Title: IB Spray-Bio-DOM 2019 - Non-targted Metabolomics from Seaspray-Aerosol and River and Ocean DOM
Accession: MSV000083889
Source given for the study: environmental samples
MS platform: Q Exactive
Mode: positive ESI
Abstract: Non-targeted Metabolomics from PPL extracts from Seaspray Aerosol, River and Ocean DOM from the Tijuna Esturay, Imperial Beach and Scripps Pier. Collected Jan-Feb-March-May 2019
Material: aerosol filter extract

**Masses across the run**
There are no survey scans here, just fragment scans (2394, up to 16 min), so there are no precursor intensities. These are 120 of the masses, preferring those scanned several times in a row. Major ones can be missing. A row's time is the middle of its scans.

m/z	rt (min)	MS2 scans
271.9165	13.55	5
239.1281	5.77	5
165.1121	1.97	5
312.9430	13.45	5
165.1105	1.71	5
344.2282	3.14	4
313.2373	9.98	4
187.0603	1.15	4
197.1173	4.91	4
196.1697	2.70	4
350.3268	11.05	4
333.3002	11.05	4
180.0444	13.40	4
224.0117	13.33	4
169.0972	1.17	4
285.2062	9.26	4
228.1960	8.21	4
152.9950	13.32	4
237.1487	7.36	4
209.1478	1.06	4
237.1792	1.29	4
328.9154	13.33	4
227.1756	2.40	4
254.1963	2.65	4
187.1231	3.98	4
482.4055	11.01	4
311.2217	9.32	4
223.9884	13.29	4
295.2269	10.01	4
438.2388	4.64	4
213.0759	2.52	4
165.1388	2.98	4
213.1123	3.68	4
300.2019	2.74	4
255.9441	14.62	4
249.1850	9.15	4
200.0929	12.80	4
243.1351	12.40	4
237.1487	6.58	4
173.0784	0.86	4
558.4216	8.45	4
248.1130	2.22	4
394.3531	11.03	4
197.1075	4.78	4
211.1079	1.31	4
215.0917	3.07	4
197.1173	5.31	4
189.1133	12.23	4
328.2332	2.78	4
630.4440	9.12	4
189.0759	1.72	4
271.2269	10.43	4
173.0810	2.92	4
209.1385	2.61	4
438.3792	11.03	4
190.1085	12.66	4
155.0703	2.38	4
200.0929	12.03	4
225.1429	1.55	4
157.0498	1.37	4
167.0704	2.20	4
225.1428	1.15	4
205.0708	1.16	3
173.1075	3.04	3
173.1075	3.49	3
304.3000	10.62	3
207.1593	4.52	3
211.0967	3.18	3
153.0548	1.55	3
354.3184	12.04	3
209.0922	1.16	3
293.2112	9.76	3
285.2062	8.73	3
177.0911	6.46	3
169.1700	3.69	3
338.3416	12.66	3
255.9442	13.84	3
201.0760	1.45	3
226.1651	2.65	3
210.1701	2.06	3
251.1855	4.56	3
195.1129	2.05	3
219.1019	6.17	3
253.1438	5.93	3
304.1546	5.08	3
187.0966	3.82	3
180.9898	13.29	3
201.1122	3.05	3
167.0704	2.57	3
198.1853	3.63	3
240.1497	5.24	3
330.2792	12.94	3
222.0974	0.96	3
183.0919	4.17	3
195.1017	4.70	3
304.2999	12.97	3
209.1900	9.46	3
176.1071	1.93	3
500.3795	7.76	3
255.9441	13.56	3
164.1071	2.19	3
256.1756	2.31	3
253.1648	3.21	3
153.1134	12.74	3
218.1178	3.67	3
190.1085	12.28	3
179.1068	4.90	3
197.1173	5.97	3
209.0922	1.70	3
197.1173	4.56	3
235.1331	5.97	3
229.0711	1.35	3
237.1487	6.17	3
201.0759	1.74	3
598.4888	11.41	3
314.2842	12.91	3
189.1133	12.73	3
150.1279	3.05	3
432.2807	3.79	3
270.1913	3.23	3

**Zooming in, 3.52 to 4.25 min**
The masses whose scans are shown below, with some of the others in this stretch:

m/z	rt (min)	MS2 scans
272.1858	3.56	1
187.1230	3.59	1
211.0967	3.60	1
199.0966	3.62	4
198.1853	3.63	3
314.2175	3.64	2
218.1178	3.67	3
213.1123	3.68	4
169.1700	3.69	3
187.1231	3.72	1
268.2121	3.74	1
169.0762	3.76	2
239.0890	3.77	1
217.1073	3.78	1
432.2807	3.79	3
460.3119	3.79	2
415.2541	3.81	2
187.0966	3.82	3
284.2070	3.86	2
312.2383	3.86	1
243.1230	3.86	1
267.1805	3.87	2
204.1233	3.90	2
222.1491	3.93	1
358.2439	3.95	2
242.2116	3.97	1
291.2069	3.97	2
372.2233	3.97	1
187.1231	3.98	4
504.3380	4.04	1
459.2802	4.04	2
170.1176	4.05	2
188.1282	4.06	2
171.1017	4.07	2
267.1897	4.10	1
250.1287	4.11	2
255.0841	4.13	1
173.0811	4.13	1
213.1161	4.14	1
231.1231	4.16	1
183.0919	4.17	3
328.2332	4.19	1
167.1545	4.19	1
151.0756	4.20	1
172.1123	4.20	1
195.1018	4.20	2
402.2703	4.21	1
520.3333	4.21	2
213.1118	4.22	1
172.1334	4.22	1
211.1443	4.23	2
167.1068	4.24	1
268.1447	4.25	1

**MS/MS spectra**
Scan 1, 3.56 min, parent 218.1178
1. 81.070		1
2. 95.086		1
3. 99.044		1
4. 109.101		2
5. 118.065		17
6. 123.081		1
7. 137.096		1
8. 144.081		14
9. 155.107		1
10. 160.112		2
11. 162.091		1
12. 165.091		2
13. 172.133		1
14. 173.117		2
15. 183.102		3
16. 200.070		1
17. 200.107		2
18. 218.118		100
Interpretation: Composition C13H16NO2+; not identified further.
Peak formulas, by exact mass:
- 81.070: C6H9+
- 95.086: C7H11+
- 99.044: C5H7O2+
- 109.101: C8H13+
- 118.065: C8H8N+
- 137.096: C9H13O+ (C4H3NO lost)
- 144.081: C10H10N+ (C3H6O2 lost)
- 160.112: C11H14N+ (C2H2O2 lost)
- 162.091: C10H12NO+ (C3H4O lost)
- 165.091: C10H13O2+ (C3H3N lost)
- 200.107: C13H14NO+ (H2O lost)
- 218.118: precursor

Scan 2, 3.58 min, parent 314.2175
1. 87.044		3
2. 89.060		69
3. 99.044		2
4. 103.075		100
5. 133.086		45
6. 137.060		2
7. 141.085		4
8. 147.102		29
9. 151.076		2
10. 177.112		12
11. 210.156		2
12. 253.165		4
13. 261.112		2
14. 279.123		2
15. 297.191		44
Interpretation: Likely hexaethylene glycol monomethyl ether, COCCOCCOCCOCCOCCOCCO (C13H28O7, [M+NH4]+).
Ranked candidates for C13H28O7 [M+NH4]+:
- hexaethylene glycol monomethyl ether, COCCOCCOCCOCCOCCOCCO (80%)
- something else (20%)
Peak formulas, by exact mass:
- 89.060: C4H9O2+
- 103.075: C5H11O2+ (piece *CCOCCOC)
- 147.102: C7H15O3+ (piece *CCOCCOCCOC)
- 297.191: C13H29O7+ (NH3 lost)

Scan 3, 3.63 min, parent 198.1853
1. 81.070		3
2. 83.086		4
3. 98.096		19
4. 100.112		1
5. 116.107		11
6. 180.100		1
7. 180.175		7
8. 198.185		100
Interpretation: Ion C12H24NO+, likely [M+H]+ of C12H23NO; structure open.
Ranked candidates for C12H23NO [M+H]+:
- 2-(cyclohexylamino)cyclohexan-1-ol, OC1CCCCC1NC1CCCCC1 (45%)
- something else (55%)
Peak formulas, by exact mass:
- 81.070: C6H9+
- 83.086: C6H11+
- 98.096: C6H12N+
- 116.107: C6H14NO+ (C6H10 lost)
- 180.175: C12H22N+ (H2O lost)
- 198.185: precursor

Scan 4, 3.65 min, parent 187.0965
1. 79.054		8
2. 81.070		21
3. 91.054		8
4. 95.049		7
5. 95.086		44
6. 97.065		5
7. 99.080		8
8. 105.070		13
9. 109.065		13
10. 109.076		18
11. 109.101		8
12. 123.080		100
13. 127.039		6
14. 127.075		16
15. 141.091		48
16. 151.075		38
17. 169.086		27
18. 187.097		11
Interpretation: Ion C9H15O4+, likely [M+H]+ of C9H14O4; structure open.
Peak formulas, by exact mass:
- 79.054: C6H7+
- 81.070: C6H9+
- 91.054: C7H7+
- 95.049: C6H7O+ (C3H8O3 lost)
- 95.086: C7H11+ (C2H4O4 lost)
- 97.065: C6H9O+ (C3H6O3 lost)
- 99.080: C6H11O+ (C3H4O3 lost)
- 105.070: C8H9+
- 109.065: C7H9O+ (C2H6O3 lost)
- 109.101: C8H13+ (CH2O4 lost)
- 127.039: C6H7O3+ (C3H8O lost)
- 127.075: C7H11O2+ (C2H4O2 lost)
- 141.091: C8H13O2+ (CH2O2 lost)
- 151.075: C9H11O2+ (2 H2O lost)
- 169.086: C9H13O3+ (H2O lost)
- 187.097: precursor

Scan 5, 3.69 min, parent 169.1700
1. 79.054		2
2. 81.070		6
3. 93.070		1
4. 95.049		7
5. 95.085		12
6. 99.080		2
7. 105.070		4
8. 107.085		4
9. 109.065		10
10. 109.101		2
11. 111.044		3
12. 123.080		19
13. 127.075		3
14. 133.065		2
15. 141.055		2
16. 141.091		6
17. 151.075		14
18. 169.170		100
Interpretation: Fragments with one fitting formula: 109.101 C8H13+, 95.085 C7H11+, 81.070 C6H9+.

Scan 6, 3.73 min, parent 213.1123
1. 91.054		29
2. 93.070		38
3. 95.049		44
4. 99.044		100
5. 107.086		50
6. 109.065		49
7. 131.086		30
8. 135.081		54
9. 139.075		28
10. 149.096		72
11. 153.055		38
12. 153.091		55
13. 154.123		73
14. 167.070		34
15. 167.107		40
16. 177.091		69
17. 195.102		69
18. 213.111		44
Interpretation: Ion C11H17O4+, likely [M+H]+ of C11H16O4; structure open.
Ranked candidates for C11H16O4 [M+H]+:
- 1-(2-methyl-5-oxooxolan-2-yl)hexane-2,5-dione, CC(=O)CCC(=O)CC1(C)CCC(=O)O1 (27%)
- 4-[(2-methyl-5-oxooxolan-2-yl)methyl]pent-4-enoic acid, C=C(CCC(=O)O)CC1(C)CCC(=O)O1 (4%)
- something else (69%)
Peak formulas, by exact mass:
- 91.054: C7H7+
- 93.070: C7H9+
- 95.049: C6H7O+
- 99.044: C5H7O2+
- 107.086: C8H11+
- 109.065: C7H9O+
- 131.086: C10H11+
- 135.081: C9H11O+ (C2H6O3 lost)
- 139.075: C8H11O2+ (C3H6O2 lost)
- 149.096: C10H13O+ (CH2O2 + H2O lost)
- 153.055: C8H9O3+ (C3H8O lost)
- 153.091: C9H13O2+ (C2H4O2 lost)
- 167.070: C9H11O3+ (C2H6O lost)
- 167.107: C10H15O2+ (CH2O2 lost)
- 177.091: C11H13O2+ (2 H2O lost)
- 195.102: C11H15O3+ (H2O lost)
- 213.111: precursor

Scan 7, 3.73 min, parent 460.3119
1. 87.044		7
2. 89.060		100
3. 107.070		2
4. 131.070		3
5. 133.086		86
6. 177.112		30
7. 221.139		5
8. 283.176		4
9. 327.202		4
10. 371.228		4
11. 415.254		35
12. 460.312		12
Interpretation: Tentatively PEG-10EO, CCOCCOCCOCCOCCOCCOCCOCCOCCOCCO (C20H42O10, [M+NH4]+). Likely class: Organooxygen compounds.
Ranked candidates for C20H42O10 [M+NH4]+:
- PEG-10EO, CCOCCOCCOCCOCCOCCOCCOCCOCCOCCO (55%)
- something else (45%)
Peak formulas, by exact mass:
- 87.044: C4H7O2+
- 89.060: C4H9O2+
- 177.112: C8H17O4+
- 221.139: C10H21O5+
- 415.254: C18H39O10+ (C2H7N lost)
- 460.312: precursor

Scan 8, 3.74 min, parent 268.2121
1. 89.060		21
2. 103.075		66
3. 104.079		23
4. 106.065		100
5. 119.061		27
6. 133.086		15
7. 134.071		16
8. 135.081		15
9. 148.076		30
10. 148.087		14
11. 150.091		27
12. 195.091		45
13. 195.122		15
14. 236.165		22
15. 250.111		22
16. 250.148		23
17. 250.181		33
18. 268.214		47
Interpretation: Tentative composition C12H30NO5+. This scan alone may not settle the call.
Peak formulas, by exact mass:
- 89.060: C4H9O2+
- 103.075: C5H11O2+
- 135.081: C9H11O+
- 195.122: C8H19O5+ (C4H11N lost)
- 268.214: precursor

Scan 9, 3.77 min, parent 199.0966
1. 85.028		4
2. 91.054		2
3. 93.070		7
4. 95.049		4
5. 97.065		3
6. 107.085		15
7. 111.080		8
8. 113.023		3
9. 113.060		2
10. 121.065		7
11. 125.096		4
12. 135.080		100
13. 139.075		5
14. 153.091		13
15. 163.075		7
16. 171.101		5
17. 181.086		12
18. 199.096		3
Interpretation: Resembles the [M+H]+ spectrum of Hydroxyphenyllactic acid (O=C(O)C(O)Cc1ccc(O)cc1, m/z 183.0652); the precursor differs by +CH4. Likely C10H14O4, observed as [M+H]+. The formula is firmer than the structure.
Peak formulas, by exact mass:
- 85.028: C4H5O2+
- 91.054: C7H7+
- 93.070: C7H9+
- 95.049: C6H7O+
- 97.065: C6H9O+
- 107.085: C8H11+ (C2H4O4 lost)
- 111.080: C7H11O+ (C3H4O3 lost)
- 113.060: C6H9O2+ (C4H6O2 lost)
- 121.065: C8H9O+ (C2H6O3 lost)
- 125.096: C8H13O+ (C2H2O3 lost)
- 135.080: C9H11O+ (CH2O2 + H2O lost)
- 139.075: C8H11O2+ (C2H4O2 lost)
- 153.091: C9H13O2+ (CH2O2 lost)
- 163.075: C10H11O2+ (2 H2O lost)
- 181.086: C10H13O3+ (H2O lost)
- 199.096: precursor

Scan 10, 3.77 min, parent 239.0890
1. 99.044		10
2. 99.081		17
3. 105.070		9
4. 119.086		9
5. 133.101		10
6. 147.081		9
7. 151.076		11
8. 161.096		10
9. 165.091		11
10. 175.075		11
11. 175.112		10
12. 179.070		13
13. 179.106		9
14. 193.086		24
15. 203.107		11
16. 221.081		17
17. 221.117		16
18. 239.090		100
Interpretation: Ion C10H16NaO5+, likely [M+Na]+ of C10H16O5; structure open.
Peak formulas, by exact mass:
- 99.044: C5H7O2+
- 99.081: C6H11O+
- 105.070: C8H9+
- 119.086: C9H11+
- 147.081: C10H11O+
- 151.076: C9H11O2+
- 165.091: C10H13O2+
- 179.070: C10H11O3+
- 239.090: precursor

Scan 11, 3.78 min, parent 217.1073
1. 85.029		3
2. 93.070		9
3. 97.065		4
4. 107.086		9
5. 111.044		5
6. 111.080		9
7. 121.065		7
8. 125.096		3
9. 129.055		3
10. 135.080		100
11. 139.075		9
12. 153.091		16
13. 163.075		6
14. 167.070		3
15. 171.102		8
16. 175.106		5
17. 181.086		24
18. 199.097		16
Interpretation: Elutes with scan 10, and the two masses fit one molecule, C10H16O5, as [M+Na]+ there and [M+H]+ here. That would make the ion C10H17O5+.
Peak formulas, by exact mass:
- 93.070: C7H9+
- 107.086: C8H11+
- 111.044: C6H7O2+
- 111.080: C7H11O+
- 121.065: C8H9O+
- 135.080: C9H11O+
- 139.075: C8H11O2+ (C2H6O3 lost)
- 153.091: C9H13O2+ (CH2O2 + H2O lost)
- 163.075: C10H11O2+ (3 H2O lost)
- 171.102: C9H15O3+ (CH2O2 lost)
- 181.086: C10H13O3+ (2 H2O lost)
- 199.097: C10H15O4+ (H2O lost)

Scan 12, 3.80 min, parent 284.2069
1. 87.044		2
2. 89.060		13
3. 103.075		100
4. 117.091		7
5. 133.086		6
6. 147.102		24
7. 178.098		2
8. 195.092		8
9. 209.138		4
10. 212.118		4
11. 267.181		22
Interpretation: Ion C12H30NO6+, likely [M+NH4]+ of C12H26O6; structure open. Likely class: Organooxygen compounds.
Peak formulas, by exact mass:
- 89.060: C4H9O2+
- 103.075: C5H11O2+
- 117.091: C6H13O2+
- 147.102: C7H15O3+
- 267.181: C12H27O6+ (NH3 lost)

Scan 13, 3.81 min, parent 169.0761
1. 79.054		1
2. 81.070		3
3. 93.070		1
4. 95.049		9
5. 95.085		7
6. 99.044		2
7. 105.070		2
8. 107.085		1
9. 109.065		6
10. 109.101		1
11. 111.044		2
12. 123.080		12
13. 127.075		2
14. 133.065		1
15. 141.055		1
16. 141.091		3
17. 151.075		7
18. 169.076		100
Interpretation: Fragments with one fitting formula: 109.101 C8H13+, 107.085 C8H11+, 105.070 C8H9+, 95.085 C7H11+, 93.070 C7H9+, 81.070 C6H9+, 79.054 C6H7+.

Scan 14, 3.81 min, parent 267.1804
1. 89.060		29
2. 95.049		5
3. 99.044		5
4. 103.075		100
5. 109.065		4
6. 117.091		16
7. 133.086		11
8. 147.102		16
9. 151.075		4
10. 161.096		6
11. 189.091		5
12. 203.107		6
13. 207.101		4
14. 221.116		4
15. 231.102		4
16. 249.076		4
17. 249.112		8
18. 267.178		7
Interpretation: [M+H]+ of C12H26O6; a weak lead is 2,5,8,11,14,17-Hexaoxaoctadecane, COCCOCCOCCOCCOCCOC or something close to it. Likely class: Organooxygen compounds.
Ranked candidates for C12H26O6 [M+H]+:
- 2,5,8,11,14,17-Hexaoxaoctadecane, COCCOCCOCCOCCOCCOC (31%)
- something else (69%)
Peak formulas, by exact mass:
- 89.060: C4H9O2+
- 95.049: C6H7O+
- 99.044: C5H7O2+
- 103.075: C5H11O2+
- 109.065: C7H9O+
- 117.091: C6H13O2+
- 147.102: C7H15O3+
- 267.178: precursor

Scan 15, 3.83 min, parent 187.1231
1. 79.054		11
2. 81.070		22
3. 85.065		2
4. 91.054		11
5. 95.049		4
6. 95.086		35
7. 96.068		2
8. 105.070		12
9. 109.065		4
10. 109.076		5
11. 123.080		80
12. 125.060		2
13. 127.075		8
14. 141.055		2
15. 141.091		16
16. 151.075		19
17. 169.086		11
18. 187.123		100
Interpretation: Fragments with one fitting formula: 109.076 C6H9N2+, 105.070 C8H9+, 95.086 C7H11+, 91.054 C7H7+, 81.070 C6H9+, 79.054 C6H7+.

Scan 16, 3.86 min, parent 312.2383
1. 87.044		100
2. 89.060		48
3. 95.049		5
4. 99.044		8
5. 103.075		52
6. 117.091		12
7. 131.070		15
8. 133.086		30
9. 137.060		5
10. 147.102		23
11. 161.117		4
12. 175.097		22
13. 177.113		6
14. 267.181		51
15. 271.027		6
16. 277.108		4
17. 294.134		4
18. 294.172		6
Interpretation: Ion C14H34NO6+, likely [M+NH4]+ of C14H30O6; structure open.
Peak formulas, by exact mass:
- 87.044: C4H7O2+
- 89.060: C4H9O2+
- 95.049: C6H7O+
- 99.044: C5H7O2+
- 103.075: C5H11O2+
- 117.091: C6H13O2+
- 131.070: C6H11O3+
- 137.060: C8H9O2+
- 147.102: C7H15O3+
- 161.117: C8H17O3+
- 267.181: C12H27O6+ (C2H7N lost)

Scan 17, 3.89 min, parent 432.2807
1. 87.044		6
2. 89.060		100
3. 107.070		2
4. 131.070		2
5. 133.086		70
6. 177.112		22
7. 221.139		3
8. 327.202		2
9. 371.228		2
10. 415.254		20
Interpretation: Likely Nonaethylene glycol, OCCOCCOCCOCCOCCOCCOCCOCCOCCO (C18H38O10, [M+NH4]+).
Ranked candidates for C18H38O10 [M+NH4]+:
- Nonaethylene glycol, OCCOCCOCCOCCOCCOCCOCCOCCOCCO (72%)
- something else (28%)
Peak formulas, by exact mass:
- 87.044: C4H7O2+
- 89.060: C4H9O2+ (piece *CCOCCO)
- 177.112: C8H17O4+ (piece *CCOCCOCCOCCO)
- 415.254: C18H39O10+ (NH3 lost)

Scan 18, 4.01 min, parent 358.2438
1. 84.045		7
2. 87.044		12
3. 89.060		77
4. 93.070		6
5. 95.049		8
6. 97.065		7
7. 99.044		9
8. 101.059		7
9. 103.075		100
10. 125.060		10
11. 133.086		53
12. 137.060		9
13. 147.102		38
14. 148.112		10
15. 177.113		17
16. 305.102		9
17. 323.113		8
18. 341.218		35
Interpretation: [M+NH4]+ of C15H32O8; a weak lead is COCCOCCOCCOCCOCCOCCOCCO or something close to it.
Ranked candidates for C15H32O8 [M+NH4]+:
- COCCOCCOCCOCCOCCOCCOCCO (42%)
- something else (58%)
Peak formulas, by exact mass:
- 87.044: C4H7O2+
- 89.060: C4H9O2+
- 93.070: C7H9+
- 95.049: C6H7O+
- 97.065: C6H9O+
- 99.044: C5H7O2+
- 101.059: C5H9O2+
- 103.075: C5H11O2+
- 125.060: C7H9O2+
- 137.060: C8H9O2+
- 147.102: C7H15O3+
- 177.113: C8H17O4+
- 341.218: C15H33O8+ (NH3 lost)

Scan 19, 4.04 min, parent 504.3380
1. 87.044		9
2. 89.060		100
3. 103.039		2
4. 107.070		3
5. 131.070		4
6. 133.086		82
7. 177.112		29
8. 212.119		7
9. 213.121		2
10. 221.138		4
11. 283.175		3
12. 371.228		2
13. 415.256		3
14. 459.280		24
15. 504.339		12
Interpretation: Tentatively CCOCCOCCOCCOCCOCCOCCOCCOCCOCCOCCO (C22H46O11, [M+NH4]+). Likely class: Organooxygen compounds.
Ranked candidates for C22H46O11 [M+NH4]+:
- CCOCCOCCOCCOCCOCCOCCOCCOCCOCCOCCO (64%)
- OCCOCCOCCOCCOCCCCOCCOCCOCCOCCOCCO (3%)
- something else (33%)
Peak formulas, by exact mass:
- 87.044: C4H7O2+
- 89.060: C4H9O2+
- 131.070: C6H11O3+
- 177.112: C8H17O4+
- 221.138: C10H21O5+
- 459.280: C20H43O11+ (C2H7N lost)
- 504.339: precursor

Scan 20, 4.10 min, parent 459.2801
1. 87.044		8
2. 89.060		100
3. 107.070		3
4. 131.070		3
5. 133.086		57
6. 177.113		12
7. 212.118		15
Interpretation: Likely decaethylene glycol, OCCOCCOCCOCCOCCOCCOCCOCCOCCOCCO (C20H42O11, [M+H]+).
Ranked candidates for C20H42O11 [M+H]+:
- decaethylene glycol, OCCOCCOCCOCCOCCOCCOCCOCCOCCOCCO (74%)
- something else (26%)
Peak formulas, by exact mass:
- 87.044: C4H7O2+
- 89.060: C4H9O2+ (piece *CCOCCO)
- 177.113: C8H17O4+ (piece *CCOCCOCCOCCO)

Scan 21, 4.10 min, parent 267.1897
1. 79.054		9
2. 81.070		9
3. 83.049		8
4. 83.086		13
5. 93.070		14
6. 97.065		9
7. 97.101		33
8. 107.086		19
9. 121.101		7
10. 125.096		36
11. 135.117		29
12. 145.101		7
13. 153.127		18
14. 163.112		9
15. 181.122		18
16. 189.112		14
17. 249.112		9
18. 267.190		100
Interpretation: Fragments with one fitting formula: 135.117 C10H15+, 107.086 C8H11+, 97.101 C7H13+, 93.070 C7H9+, 83.086 C6H11+, 81.070 C6H9+, 79.054 C6H7+.

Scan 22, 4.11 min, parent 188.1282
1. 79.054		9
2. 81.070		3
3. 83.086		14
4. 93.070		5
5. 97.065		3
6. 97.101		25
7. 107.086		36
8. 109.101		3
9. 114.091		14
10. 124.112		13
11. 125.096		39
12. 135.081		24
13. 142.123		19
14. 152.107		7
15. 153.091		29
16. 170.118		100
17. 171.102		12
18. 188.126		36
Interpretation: Tentatively 9-amino-9-oxononanoic acid, NC(=O)CCCCCCCC(=O)O (C9H17NO3, [M+H]+). Likely class: Fatty Acyls.
Ranked candidates for C9H17NO3 [M+H]+:
- 9-amino-9-oxononanoic acid, NC(=O)CCCCCCCC(=O)O (53%)
- 8-amino-7-oxononanoic acid, CC(N)C(=O)CCCCCC(=O)O (7%)
- 8-amino-2-methyl-8-oxooctanoic acid, CC(CCCCCC(N)=O)C(=O)O (5%)
- something else (35%)
Peak formulas, by exact mass:
- 79.054: C6H7+
- 83.086: C6H11+
- 93.070: C7H9+
- 97.101: C7H13+ (C2H5NO3 lost)
- 107.086: C8H11+
- 114.091: C6H12NO+ (C3H6O2 lost)
- 124.112: C8H14N+ (CH2O2 + H2O lost)
- 125.096: C8H13O+ (CH5NO2 lost)
- 135.081: C9H11O+ (2 H2O + NH3 lost)
- 142.123: C8H16NO+ (CH2O2 lost)
- 152.107: C9H14NO+ (2 H2O lost)
- 153.091: C9H13O2+ (H2O + NH3 lost)
- 170.118: C9H16NO2+ (H2O lost)
- 171.102: C9H15O3+ (NH3 lost)
- 188.126: precursor

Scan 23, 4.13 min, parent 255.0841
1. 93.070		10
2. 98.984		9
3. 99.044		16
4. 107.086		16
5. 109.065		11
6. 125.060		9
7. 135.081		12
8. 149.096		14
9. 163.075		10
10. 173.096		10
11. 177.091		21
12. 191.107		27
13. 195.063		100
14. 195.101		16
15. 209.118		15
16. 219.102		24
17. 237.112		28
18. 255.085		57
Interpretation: Composition C10H16NaO6+; not identified further.

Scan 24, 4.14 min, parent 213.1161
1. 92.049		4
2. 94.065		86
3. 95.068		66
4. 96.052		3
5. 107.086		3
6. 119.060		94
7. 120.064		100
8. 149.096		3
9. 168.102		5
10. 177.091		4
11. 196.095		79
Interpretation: Fragments with one fitting formula: 94.065 C6H8N+.

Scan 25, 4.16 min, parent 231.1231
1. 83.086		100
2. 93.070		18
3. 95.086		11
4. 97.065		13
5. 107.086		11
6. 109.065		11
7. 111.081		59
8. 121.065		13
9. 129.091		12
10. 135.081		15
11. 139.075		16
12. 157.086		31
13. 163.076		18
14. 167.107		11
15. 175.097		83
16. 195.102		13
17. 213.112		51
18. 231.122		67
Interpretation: Tentatively the lipid MG 8:1;O2 (C11H20O6, [M+H-H2O]+).
Peak formulas, by exact mass:
- 83.086: C6H11+
- 93.070: C7H9+
- 95.086: C7H11+
- 97.065: C6H9O+
- 107.086: C8H11+
- 109.065: C7H9O+
- 111.081: C7H11O+
- 121.065: C8H9O+
- 129.091: C7H13O2+
- 135.081: C9H11O+
- 139.075: C8H11O2+ (C3H8O3 lost)
- 157.086: C8H13O3+ (C3H6O2 lost)
- 163.076: C10H11O2+
- 167.107: C10H15O2+ (CH2O2 + H2O lost)
- 175.097: C8H15O4+ (C3H4O lost)
- 195.102: C11H15O3+ (2 H2O lost)
- 213.112: C11H17O4+ (H2O lost)
- 231.122: precursor

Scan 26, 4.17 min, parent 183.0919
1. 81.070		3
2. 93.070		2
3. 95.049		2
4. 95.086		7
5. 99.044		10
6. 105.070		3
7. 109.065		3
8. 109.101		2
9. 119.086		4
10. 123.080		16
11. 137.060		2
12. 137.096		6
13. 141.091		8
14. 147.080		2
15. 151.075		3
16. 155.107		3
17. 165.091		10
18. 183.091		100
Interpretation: Fragments with one fitting formula: 119.086 C9H11+, 109.101 C8H13+, 105.070 C8H9+, 95.086 C7H11+, 93.070 C7H9+, 81.070 C6H9+.

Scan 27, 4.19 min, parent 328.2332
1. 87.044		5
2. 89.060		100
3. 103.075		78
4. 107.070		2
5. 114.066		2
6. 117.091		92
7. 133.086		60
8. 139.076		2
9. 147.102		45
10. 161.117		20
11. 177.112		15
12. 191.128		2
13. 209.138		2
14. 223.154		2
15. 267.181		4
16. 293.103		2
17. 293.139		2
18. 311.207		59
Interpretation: Likely CCOCCOCCOCCOCCOCCOCCO (C14H30O7, [M+NH4]+).
Ranked candidates for C14H30O7 [M+NH4]+:
- CCOCCOCCOCCOCCOCCOCCO (71%)
- something else (29%)
Peak formulas, by exact mass:
- 87.044: C4H7O2+
- 89.060: C4H9O2+
- 103.075: C5H11O2+ (piece *COCCOCC)
- 117.091: C6H13O2+ (piece *CCOCCOCC)
- 147.102: C7H15O3+ (piece *COCCOCCOCC)
- 161.117: C8H17O3+ (piece *CCOCCOCCOCC)
- 177.112: C8H17O4+
- 311.207: C14H31O7+ (NH3 lost)

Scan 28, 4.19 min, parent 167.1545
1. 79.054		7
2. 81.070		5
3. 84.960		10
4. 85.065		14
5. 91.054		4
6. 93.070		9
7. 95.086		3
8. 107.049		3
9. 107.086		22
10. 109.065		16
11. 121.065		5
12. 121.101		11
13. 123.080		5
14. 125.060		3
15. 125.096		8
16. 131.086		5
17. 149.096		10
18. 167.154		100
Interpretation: Tentative composition C10H19N2+. The call may need more than this one scan.

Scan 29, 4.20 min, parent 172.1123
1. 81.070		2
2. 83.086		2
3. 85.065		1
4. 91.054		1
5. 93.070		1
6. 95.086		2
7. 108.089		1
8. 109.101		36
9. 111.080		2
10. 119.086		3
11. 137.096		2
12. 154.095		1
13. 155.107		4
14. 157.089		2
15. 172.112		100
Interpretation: Tentative composition C12H14N+.

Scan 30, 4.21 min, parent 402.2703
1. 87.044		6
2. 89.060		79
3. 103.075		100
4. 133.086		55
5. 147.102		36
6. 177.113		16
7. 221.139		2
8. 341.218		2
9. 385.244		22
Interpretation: Likely COCCOCCOCCOCCOCCOCCOCCOCCO (C17H36O9, [M+NH4]+). Likely class: Organooxygen compounds.
Ranked candidates for C17H36O9 [M+NH4]+:
- COCCOCCOCCOCCOCCOCCOCCOCCO (77%)
- something else (23%)
Peak formulas, by exact mass:
- 87.044: C4H7O2+
- 89.060: C4H9O2+
- 103.075: C5H11O2+ (piece *CCOCCOC)
- 147.102: C7H15O3+ (piece *CCOCCOCCOC)
- 177.113: C8H17O4+
- 385.244: C17H37O9+ (NH3 lost)

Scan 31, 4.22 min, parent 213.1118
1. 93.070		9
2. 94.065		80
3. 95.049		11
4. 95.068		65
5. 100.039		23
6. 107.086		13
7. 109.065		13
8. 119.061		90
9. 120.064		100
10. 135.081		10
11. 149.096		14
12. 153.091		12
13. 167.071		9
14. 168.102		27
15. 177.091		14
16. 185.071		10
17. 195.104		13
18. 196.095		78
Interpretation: Composition C11H17O4+; not identified further. This scan alone may not settle the call.

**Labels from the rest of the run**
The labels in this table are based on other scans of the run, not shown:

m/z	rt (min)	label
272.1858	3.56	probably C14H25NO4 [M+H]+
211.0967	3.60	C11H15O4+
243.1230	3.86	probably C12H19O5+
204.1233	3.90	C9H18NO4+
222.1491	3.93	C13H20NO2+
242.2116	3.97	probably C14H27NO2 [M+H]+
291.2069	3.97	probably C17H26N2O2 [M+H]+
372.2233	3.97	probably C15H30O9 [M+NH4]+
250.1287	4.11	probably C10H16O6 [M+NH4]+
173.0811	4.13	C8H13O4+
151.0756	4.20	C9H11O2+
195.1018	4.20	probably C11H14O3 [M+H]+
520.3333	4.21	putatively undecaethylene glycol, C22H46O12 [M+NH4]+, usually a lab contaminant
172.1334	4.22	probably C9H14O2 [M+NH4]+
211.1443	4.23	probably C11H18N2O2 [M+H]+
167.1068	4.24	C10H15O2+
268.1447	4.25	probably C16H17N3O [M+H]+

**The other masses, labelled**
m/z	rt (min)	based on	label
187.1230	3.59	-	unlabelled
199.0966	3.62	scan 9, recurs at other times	probably C10H14O4 [M+H]+ (perhaps background, or a peak's tail)
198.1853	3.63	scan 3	probably C12H23NO [M+H]+
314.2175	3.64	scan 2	likely hexaethylene glycol monomethyl ether, C13H28O7 [M+NH4]+, usually a lab contaminant
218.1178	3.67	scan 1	C13H16NO2+
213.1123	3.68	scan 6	probably C11H16O4 [M+H]+
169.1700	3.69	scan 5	unlabelled
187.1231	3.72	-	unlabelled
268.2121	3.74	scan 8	tentatively C12H30NO5+
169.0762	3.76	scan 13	unlabelled
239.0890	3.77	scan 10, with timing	probably [M+Na]+ of the molecule that gives 217.1073 (C10H16O5)
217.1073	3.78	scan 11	probably C10H16O5 [M+H]+
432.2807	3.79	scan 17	likely Nonaethylene glycol, C18H38O10 [M+NH4]+, usually a lab contaminant
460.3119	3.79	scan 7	tentatively PEG-10EO, C20H42O10 [M+NH4]+, usually a lab contaminant
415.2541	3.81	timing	probably [M+H]+ of the molecule that gives 432.2807 (likely Nonaethylene glycol), usually a lab contaminant
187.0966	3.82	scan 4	probably C9H14O4 [M+H]+
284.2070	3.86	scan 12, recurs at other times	probably C12H26O6 [M+NH4]+ (perhaps background, or a peak's tail)
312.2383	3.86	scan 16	probably C14H30O6 [M+NH4]+
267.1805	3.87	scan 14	tentatively 2,5,8,11,14,17-Hexaoxaoctadecane or an isomer, C12H26O6 [M+H]+, usually a lab contaminant
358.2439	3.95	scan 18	tentatively COCCOCCOCCOCCOCCOCCOCCO or an isomer, C15H32O8 [M+NH4]+, usually a lab contaminant
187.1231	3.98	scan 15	unlabelled
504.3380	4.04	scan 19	tentatively CCOCCOCCOCCOCCOCCOCCOCCOCCOCCOCCO, C22H46O11 [M+NH4]+, usually a lab contaminant
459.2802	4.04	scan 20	likely decaethylene glycol, C20H42O11 [M+H]+, usually a lab contaminant
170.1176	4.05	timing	probably [M+H-H2O]+ of the molecule that gives 188.1282 (tentatively 9-amino-9-oxononanoic acid)
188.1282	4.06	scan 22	tentatively 9-amino-9-oxononanoic acid, C9H17NO3 [M+H]+
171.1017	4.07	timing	probably [M+H-NH3]+ of the molecule that gives 188.1282 (tentatively 9-amino-9-oxononanoic acid)
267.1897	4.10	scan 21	unlabelled
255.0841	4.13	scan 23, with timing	probably [M+Na]+ of the molecule that gives 250.1287 (C10H16O6)
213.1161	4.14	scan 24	unlabelled
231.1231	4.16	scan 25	tentatively MG 8:1;O2, C11H20O6 [M+H-H2O]+
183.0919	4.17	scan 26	unlabelled
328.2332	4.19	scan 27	likely CCOCCOCCOCCOCCOCCOCCO, C14H30O7 [M+NH4]+, usually a lab contaminant
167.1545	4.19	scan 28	tentatively C10H19N2+
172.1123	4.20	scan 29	tentatively C12H14N+
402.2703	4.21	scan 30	likely COCCOCCOCCOCCOCCOCCOCCOCCO, C17H36O9 [M+NH4]+, usually a lab contaminant
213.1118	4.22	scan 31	probably C11H17O4+

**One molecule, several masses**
- At 3.78 min, 2 masses probably come from one molecule, C10H16O5: 217.1073 [M+H]+ and 239.0890 [M+Na]+.
- At 3.79 min, 2 masses probably come from one molecule, likely Nonaethylene glycol (C18H38O10), usually a lab contaminant: 432.2807 [M+NH4]+ and 415.2541 [M+H]+.
- At 4.06 min, 3 masses probably come from one molecule, tentatively 9-amino-9-oxononanoic acid (C9H17NO3): 188.1282 [M+H]+, 170.1176 [M+H-H2O]+ and 171.1017 [M+H-NH3]+.
- At 4.11 min, 2 masses probably come from one molecule, C10H16O6: 250.1287 [M+NH4]+ and 255.0841 [M+Na]+.